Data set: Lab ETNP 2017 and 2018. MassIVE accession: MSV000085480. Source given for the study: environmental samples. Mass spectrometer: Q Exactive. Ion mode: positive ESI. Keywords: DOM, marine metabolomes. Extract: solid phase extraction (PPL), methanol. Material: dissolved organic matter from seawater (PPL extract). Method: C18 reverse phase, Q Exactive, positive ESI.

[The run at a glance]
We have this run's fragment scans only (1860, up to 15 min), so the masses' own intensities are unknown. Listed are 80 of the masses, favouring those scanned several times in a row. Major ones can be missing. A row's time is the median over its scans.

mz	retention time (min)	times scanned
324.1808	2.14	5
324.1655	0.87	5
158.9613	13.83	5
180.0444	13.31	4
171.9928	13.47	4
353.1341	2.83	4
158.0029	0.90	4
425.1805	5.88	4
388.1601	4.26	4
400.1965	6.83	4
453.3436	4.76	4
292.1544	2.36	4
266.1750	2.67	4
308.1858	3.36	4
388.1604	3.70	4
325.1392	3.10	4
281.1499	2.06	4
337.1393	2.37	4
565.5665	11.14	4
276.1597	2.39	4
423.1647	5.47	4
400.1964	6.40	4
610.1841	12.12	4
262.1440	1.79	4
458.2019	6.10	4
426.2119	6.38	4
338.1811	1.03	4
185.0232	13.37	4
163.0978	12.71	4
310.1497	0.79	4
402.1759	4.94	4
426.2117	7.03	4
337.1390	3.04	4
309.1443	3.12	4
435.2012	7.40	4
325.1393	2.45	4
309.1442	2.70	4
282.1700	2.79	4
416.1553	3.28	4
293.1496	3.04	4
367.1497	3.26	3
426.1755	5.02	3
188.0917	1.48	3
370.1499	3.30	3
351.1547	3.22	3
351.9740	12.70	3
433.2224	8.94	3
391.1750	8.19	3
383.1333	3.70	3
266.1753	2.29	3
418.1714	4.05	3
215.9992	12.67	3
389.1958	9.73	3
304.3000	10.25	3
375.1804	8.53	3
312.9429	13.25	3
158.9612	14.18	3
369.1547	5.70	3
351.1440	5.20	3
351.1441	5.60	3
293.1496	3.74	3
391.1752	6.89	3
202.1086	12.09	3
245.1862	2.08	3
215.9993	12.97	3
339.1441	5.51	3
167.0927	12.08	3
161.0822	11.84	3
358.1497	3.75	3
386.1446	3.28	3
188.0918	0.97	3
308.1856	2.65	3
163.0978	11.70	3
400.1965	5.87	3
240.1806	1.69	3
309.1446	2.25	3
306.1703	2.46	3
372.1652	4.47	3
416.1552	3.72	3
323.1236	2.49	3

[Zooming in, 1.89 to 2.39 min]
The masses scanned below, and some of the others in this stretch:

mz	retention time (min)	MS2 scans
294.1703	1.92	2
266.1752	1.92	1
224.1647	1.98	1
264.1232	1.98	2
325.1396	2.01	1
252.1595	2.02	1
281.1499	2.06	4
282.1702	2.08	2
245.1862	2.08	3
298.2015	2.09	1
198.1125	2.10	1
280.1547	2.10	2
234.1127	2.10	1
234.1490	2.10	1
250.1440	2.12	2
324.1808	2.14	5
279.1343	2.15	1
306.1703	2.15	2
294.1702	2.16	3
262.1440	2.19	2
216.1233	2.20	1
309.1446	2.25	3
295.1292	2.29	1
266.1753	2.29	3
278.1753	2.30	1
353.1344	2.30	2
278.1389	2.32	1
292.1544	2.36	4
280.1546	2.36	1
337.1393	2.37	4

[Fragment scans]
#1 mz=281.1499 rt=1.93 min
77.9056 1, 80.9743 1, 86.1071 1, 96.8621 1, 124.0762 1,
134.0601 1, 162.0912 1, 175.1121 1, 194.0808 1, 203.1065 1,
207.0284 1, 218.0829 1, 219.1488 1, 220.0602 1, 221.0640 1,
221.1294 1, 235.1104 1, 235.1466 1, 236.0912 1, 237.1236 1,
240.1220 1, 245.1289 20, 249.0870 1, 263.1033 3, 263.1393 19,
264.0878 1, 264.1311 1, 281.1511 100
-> Ion formula C14H21N2O4+; adduct and structure open. Estimated probability 0.99.
Peak assignments:
  203.1065 C13H15O2+
  221.1294 C12H17N2O2+
  236.0912 C12H14NO4+
  237.1236 C12H17N2O3+
  245.1289 C14H17N2O2+
  263.1393 C14H19N2O3+
  281.1511 C14H21N2O4+ (precursor)
Structure candidates for C14H20N2O4 [M+H]+, most likely first:
  NCCCC(NC(Cc1ccccc1)C(=O)O)C(=O)O, p=0.16
  2,5-bis(propylamino)terephthalic acid, CCCNc1cc(C(=O)O)c(NCCC)cc1C(=O)O, p=0.09
  other, p=0.75

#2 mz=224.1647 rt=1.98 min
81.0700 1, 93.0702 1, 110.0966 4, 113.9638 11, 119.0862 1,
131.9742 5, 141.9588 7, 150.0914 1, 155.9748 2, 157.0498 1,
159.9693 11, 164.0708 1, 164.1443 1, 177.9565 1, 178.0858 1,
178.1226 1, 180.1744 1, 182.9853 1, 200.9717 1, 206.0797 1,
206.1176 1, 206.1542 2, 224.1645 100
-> Ion formula probably C13H22NO2+. This scan alone may not settle the call.

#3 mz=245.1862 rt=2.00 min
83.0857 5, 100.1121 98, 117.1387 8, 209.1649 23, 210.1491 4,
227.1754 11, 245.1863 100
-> Ion C12H25N2O3+, likely [M+H]+ of C12H24N2O3; structure open. Estimated probability 0.99.
Peak assignments:
  83.0857 C6H11+
  100.1121 C6H14N+
  117.1387 C6H17N2+
  209.1649 C12H21N2O+
  227.1754 C12H23N2O2+
  245.1863 C12H25N2O3+ (precursor)
Structure candidates for C12H24N2O3 [M+H]+, most likely first:
  6-(6-aminohexylamino)-6-oxohexanoic acid, NCCCCCCNC(=O)CCCCC(=O)O (in silico), p=0.22
  other, p=0.78

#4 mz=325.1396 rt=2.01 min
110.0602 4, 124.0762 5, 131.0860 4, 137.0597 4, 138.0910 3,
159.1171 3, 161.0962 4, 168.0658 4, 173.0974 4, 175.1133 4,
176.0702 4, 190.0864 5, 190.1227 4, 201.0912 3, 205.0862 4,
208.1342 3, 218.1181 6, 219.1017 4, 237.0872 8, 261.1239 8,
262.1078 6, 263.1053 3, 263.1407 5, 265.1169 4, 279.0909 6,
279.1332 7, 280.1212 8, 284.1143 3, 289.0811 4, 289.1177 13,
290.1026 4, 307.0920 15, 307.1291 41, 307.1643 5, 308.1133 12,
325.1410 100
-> Ion formula C15H21N2O6+; adduct and structure open. Estimated probability 0.99.
Peak assignments:
  110.0602 C6H8NO+
  124.0762 C7H10NO+
  131.0860 C10H11+
  137.0597 C8H9O2+
  138.0910 C8H12NO+
  159.1171 C12H15+
  161.0962 C11H13O+
  168.0658 C8H10NO3+
  176.0702 C10H10NO2+
  190.0864 C11H12NO2+
  190.1227 C12H16NO+
  201.0912 C13H13O2+
  205.0862 C12H13O3+
  208.1342 C12H18NO2+
  218.1181 C13H16NO2+
  219.1017 C13H15O3+
  237.0872 C11H13N2O4+
  261.1239 C14H17N2O3+
  262.1078 C14H16NO4+
  279.1332 C14H19N2O4+
  289.1177 C15H17N2O4+
  290.1026 C15H16NO5+
  307.1291 C15H19N2O5+
  308.1133 C15H18NO6+
  325.1410 C15H21N2O6+ (precursor)

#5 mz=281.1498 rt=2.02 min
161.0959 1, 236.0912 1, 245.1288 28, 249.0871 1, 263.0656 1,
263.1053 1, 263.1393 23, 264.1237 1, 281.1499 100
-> Ion formula C14H21N2O4+; adduct and structure open. Estimated probability 0.99.
Peak assignments:
  245.1288 C14H17N2O2+
  263.1393 C14H19N2O3+
  264.1237 C14H18NO4+
  281.1499 C14H21N2O4+ (precursor)
Structure candidates for C14H20N2O4 [M+H]+, most likely first:
  NCCCC(NC(Cc1ccccc1)C(=O)O)C(=O)O, p=0.16
  2,5-bis(propylamino)terephthalic acid, CCCNc1cc(C(=O)O)c(NCCC)cc1C(=O)O, p=0.09
  other, p=0.75

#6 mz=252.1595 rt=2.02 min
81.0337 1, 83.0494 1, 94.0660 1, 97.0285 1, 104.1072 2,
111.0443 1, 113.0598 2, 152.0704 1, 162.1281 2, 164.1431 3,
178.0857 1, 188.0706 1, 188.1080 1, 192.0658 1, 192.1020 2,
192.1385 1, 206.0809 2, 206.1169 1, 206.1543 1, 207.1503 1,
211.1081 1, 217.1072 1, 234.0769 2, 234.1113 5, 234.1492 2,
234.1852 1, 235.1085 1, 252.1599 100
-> Ion formula probably C14H22NO3+. Estimated probability 0.60.
Peak assignments:
  81.0337 C5H5O+
  83.0494 C5H7O+
  94.0660 C6H8N+
  97.0285 C5H5O2+
  104.1072 C5H14NO+
  111.0443 C6H7O2+
  113.0598 C6H9O2+
  152.0704 C8H10NO2+
  162.1281 C11H16N+
  164.1431 C11H18N+
  178.0857 C10H12NO2+
  188.1080 C12H14NO+
  192.1020 C11H14NO2+
  192.1385 C12H18NO+
  206.1169 C12H16NO2+
  206.1543 C13H20NO+
  234.1492 C14H20NO2+
  252.1599 C14H22NO3+ (precursor)

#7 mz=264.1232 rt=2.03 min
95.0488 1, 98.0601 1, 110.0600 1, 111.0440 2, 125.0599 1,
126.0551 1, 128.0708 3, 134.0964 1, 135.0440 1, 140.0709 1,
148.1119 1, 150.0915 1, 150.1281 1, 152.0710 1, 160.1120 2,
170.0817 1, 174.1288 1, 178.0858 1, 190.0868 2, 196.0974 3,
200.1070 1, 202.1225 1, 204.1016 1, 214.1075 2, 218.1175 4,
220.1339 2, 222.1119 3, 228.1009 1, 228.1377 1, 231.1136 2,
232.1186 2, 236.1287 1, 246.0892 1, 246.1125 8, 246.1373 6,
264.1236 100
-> Ion formula C14H18NO4+; adduct and structure open. Estimated probability 0.99.
Peak assignments:
  95.0488 C6H7O+
  98.0601 C5H8NO+
  110.0600 C6H8NO+
  111.0440 C6H7O2+
  125.0599 C7H9O2+
  126.0551 C6H8NO2+
  128.0708 C6H10NO2+
  134.0964 C9H12N+
  135.0440 C8H7O2+
  140.0709 C7H10NO2+
  148.1119 C10H14N+
  150.0915 C9H12NO+
  150.1281 C10H16N+
  152.0710 C8H10NO2+
  160.1120 C11H14N+
  170.0817 C8H12NO3+
  178.0858 C10H12NO2+
  190.0868 C11H12NO2+
  196.0974 C10H14NO3+
  200.1070 C13H14NO+
  202.1225 C13H16NO+
  204.1016 C12H14NO2+
  214.1075 C10H16NO4+
  218.1175 C13H16NO2+
  220.1339 C13H18NO2+
  222.1119 C12H16NO3+
  236.1287 C13H18NO3+
  246.0892 C14H14O4+•
  246.1125 C14H16NO3+
  264.1236 C14H18NO4+ (precursor)

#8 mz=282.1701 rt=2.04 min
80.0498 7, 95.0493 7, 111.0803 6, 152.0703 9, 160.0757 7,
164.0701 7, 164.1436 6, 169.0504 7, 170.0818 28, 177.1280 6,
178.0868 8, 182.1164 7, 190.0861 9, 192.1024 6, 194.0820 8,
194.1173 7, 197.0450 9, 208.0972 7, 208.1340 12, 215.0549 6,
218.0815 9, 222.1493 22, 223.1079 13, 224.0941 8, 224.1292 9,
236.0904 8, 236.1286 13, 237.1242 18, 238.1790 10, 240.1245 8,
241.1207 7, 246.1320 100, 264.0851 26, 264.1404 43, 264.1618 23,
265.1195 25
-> Neutral losses: C2H6O to 236.1286, C2H4O2 to 222.1493. Fragments with one fitting formula: 164.1436 C11H18N+, 152.0703 C8H10NO2+, 111.0803 C7H11O+, 95.0493 C6H7O+, 80.0498 C5H6N+.

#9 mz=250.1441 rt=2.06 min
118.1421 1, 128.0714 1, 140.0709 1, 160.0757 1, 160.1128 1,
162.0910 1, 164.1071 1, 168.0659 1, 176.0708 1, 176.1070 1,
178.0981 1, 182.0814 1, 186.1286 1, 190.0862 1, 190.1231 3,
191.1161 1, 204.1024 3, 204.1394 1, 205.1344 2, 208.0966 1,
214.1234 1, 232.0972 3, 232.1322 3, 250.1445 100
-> Ion formula C14H20NO3+; adduct and structure open. Estimated probability 0.95.
Peak assignments:
  128.0714 C6H10NO2+
  140.0709 C7H10NO2+
  160.0757 C10H10NO+
  160.1128 C11H14N+
  162.0910 C10H12NO+
  164.1071 C10H14NO+
  168.0659 C8H10NO3+
  176.0708 C10H10NO2+
  176.1070 C11H14NO+
  178.0981 C11H14O2+•
  182.0814 C9H12NO3+
  186.1286 C13H16N+
  190.0862 C11H12NO2+
  190.1231 C12H16NO+
  204.1024 C12H14NO2+
  204.1394 C13H18NO+
  208.0966 C11H14NO3+
  214.1234 C14H16NO+
  250.1445 C14H20NO3+ (precursor)

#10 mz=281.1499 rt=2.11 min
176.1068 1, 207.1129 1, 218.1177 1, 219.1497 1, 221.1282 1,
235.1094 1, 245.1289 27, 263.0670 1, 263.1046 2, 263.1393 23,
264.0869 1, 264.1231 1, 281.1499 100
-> Ion formula C14H21N2O4+; adduct and structure open. Estimated probability 0.99.
Peak assignments:
  245.1289 C14H17N2O2+
  263.1393 C14H19N2O3+
  264.1231 C14H18NO4+
  281.1499 C14H21N2O4+ (precursor)
Structure candidates for C14H20N2O4 [M+H]+, most likely first:
  NCCCC(NC(Cc1ccccc1)C(=O)O)C(=O)O, p=0.16
  2,5-bis(propylamino)terephthalic acid, CCCNc1cc(C(=O)O)c(NCCC)cc1C(=O)O, p=0.09
  other, p=0.75

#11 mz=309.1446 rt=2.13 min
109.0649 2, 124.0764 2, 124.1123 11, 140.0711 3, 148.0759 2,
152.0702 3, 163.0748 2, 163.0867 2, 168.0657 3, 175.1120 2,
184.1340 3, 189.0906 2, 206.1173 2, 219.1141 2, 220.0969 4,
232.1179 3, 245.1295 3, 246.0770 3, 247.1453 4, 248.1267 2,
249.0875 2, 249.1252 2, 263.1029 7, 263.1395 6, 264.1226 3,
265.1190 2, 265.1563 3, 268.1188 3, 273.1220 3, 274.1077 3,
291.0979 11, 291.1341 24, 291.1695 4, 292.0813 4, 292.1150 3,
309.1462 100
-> Ion formula C15H21N2O5+; adduct and structure open. Estimated probability 0.98.
Peak assignments:
  109.0649 C7H9O+
  124.0764 C7H10NO+
  124.1123 C8H14N+
  140.0711 C7H10NO2+
  148.0759 C9H10NO+
  152.0702 C8H10NO2+
  163.0748 C10H11O2+
  163.0867 C9H11N2O+
  168.0657 C8H10NO3+
  175.1120 C12H15O+
  184.1340 C10H18NO2+
  189.0906 C12H13O2+
  206.1173 C12H16NO2+
  220.0969 C12H14NO3+
  232.1179 C10H18NO5+
  245.1295 C14H17N2O2+
  246.0770 C13H12NO4+
  249.0875 C12H13N2O4+
  263.1029 C13H15N2O4+
  263.1395 C14H19N2O3+
  264.1226 C14H18NO4+
  265.1190 C13H17N2O4+
  268.1188 C13H18NO5+
  274.1077 C15H16NO4+
  291.1341 C15H19N2O4+
  309.1462 C15H21N2O5+ (precursor)

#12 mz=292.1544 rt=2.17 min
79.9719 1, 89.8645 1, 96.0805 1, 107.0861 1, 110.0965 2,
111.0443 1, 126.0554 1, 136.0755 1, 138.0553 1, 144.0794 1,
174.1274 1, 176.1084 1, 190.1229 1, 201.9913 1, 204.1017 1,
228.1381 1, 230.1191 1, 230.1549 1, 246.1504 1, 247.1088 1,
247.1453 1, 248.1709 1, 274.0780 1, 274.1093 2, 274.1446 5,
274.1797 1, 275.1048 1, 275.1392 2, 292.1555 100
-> Ion formula C16H22NO4+; adduct and structure open. Estimated probability 0.93.
Peak assignments:
  96.0805 C6H10N+
  107.0861 C8H11+
  110.0965 C7H12N+
  111.0443 C6H7O2+
  126.0554 C6H8NO2+
  136.0755 C8H10NO+
  138.0553 C7H8NO2+
  174.1274 C12H16N+
  190.1229 C12H16NO+
  204.1017 C12H14NO2+
  228.1381 C15H18NO+
  230.1549 C15H20NO+
  274.1446 C16H20NO3+
  292.1555 C16H22NO4+ (precursor)

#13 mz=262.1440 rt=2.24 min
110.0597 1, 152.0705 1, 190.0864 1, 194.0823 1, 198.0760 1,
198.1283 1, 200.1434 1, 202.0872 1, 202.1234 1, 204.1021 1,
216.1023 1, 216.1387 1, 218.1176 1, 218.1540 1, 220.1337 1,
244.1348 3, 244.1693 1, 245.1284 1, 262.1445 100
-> Ion formula C15H20NO3+; adduct and structure open. Estimated probability 1.00.
Peak assignments:
  110.0597 C6H8NO+
  152.0705 C8H10NO2+
  190.0864 C11H12NO2+
  198.1283 C14H16N+
  200.1434 C14H18N+
  202.0872 C12H12NO2+
  202.1234 C13H16NO+
  204.1021 C12H14NO2+
  216.1023 C13H14NO2+
  216.1387 C14H18NO+
  218.1176 C13H16NO2+
  218.1540 C14H20NO+
  220.1337 C13H18NO2+
  262.1445 C15H20NO3+ (precursor)

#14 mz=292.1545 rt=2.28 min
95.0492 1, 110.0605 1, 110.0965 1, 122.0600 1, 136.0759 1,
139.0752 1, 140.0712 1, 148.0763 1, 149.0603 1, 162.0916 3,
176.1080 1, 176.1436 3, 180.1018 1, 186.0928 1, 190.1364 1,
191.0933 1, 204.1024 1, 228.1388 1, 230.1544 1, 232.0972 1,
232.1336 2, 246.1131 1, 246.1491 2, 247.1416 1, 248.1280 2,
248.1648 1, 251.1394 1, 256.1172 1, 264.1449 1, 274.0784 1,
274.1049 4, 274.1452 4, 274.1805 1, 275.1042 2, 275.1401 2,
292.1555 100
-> Ion formula C16H22NO4+; adduct and structure open. Estimated probability 0.99.
Peak assignments:
  95.0492 C6H7O+
  110.0605 C6H8NO+
  110.0965 C7H12N+
  122.0600 C7H8NO+
  136.0759 C8H10NO+
  139.0752 C8H11O2+
  140.0712 C7H10NO2+
  148.0763 C9H10NO+
  149.0603 C9H9O2+
  162.0916 C10H12NO+
  176.1080 C11H14NO+
  176.1436 C12H18N+
  180.1018 C10H14NO2+
  191.0933 C11H13NO2+•
  204.1024 C12H14NO2+
  228.1388 C15H18NO+
  230.1544 C15H20NO+
  232.0972 C13H14NO3+
  232.1336 C14H18NO2+
  246.1131 C14H16NO3+
  246.1491 C15H20NO2+
  248.1280 C14H18NO3+
  248.1648 C15H22NO2+
  292.1555 C16H22NO4+ (precursor)

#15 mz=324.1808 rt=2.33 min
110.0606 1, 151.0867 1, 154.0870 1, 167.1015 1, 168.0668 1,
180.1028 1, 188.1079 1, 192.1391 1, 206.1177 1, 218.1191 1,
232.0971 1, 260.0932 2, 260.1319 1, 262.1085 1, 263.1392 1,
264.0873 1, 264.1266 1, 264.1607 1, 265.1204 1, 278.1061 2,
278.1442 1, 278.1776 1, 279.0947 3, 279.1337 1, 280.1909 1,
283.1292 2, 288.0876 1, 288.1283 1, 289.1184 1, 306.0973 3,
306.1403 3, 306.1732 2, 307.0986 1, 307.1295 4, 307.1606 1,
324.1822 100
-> Ion formula probably C17H26NO5+. This scan alone may not settle the call.

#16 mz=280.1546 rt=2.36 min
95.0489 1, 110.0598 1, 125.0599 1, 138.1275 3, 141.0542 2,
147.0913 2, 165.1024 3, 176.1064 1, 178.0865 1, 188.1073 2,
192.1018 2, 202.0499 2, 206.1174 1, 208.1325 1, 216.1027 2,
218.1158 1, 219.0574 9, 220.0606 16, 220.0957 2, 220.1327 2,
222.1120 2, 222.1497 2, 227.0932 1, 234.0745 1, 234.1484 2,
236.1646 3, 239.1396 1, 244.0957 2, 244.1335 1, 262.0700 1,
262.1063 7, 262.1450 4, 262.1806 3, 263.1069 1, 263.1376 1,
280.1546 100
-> Ion formula probably C15H22NO4+.

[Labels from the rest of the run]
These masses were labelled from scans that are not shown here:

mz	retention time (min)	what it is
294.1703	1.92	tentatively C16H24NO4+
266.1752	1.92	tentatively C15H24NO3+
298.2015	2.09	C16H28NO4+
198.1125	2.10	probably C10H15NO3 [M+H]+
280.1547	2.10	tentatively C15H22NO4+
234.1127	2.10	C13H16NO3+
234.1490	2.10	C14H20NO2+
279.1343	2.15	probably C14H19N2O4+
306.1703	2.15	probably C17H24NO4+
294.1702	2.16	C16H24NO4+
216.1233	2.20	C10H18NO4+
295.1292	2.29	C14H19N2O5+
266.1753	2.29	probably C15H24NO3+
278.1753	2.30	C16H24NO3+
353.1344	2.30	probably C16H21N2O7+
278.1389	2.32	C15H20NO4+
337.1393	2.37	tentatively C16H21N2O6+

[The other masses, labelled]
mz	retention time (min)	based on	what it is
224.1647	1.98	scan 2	tentatively C13H22NO2+
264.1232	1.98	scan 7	C14H18NO4+
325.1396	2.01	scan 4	C15H21N2O6+
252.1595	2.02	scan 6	tentatively C14H22NO3+
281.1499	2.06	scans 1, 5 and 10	C14H21N2O4+
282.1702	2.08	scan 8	unknown
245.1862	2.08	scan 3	probably C12H24N2O3 [M+H]+
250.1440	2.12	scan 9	C14H20NO3+
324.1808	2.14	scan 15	tentatively C17H26NO5+
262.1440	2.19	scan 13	C15H20NO3+
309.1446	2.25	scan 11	C15H21N2O5+
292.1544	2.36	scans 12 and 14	C16H22NO4+
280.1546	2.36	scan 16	tentatively C15H22NO4+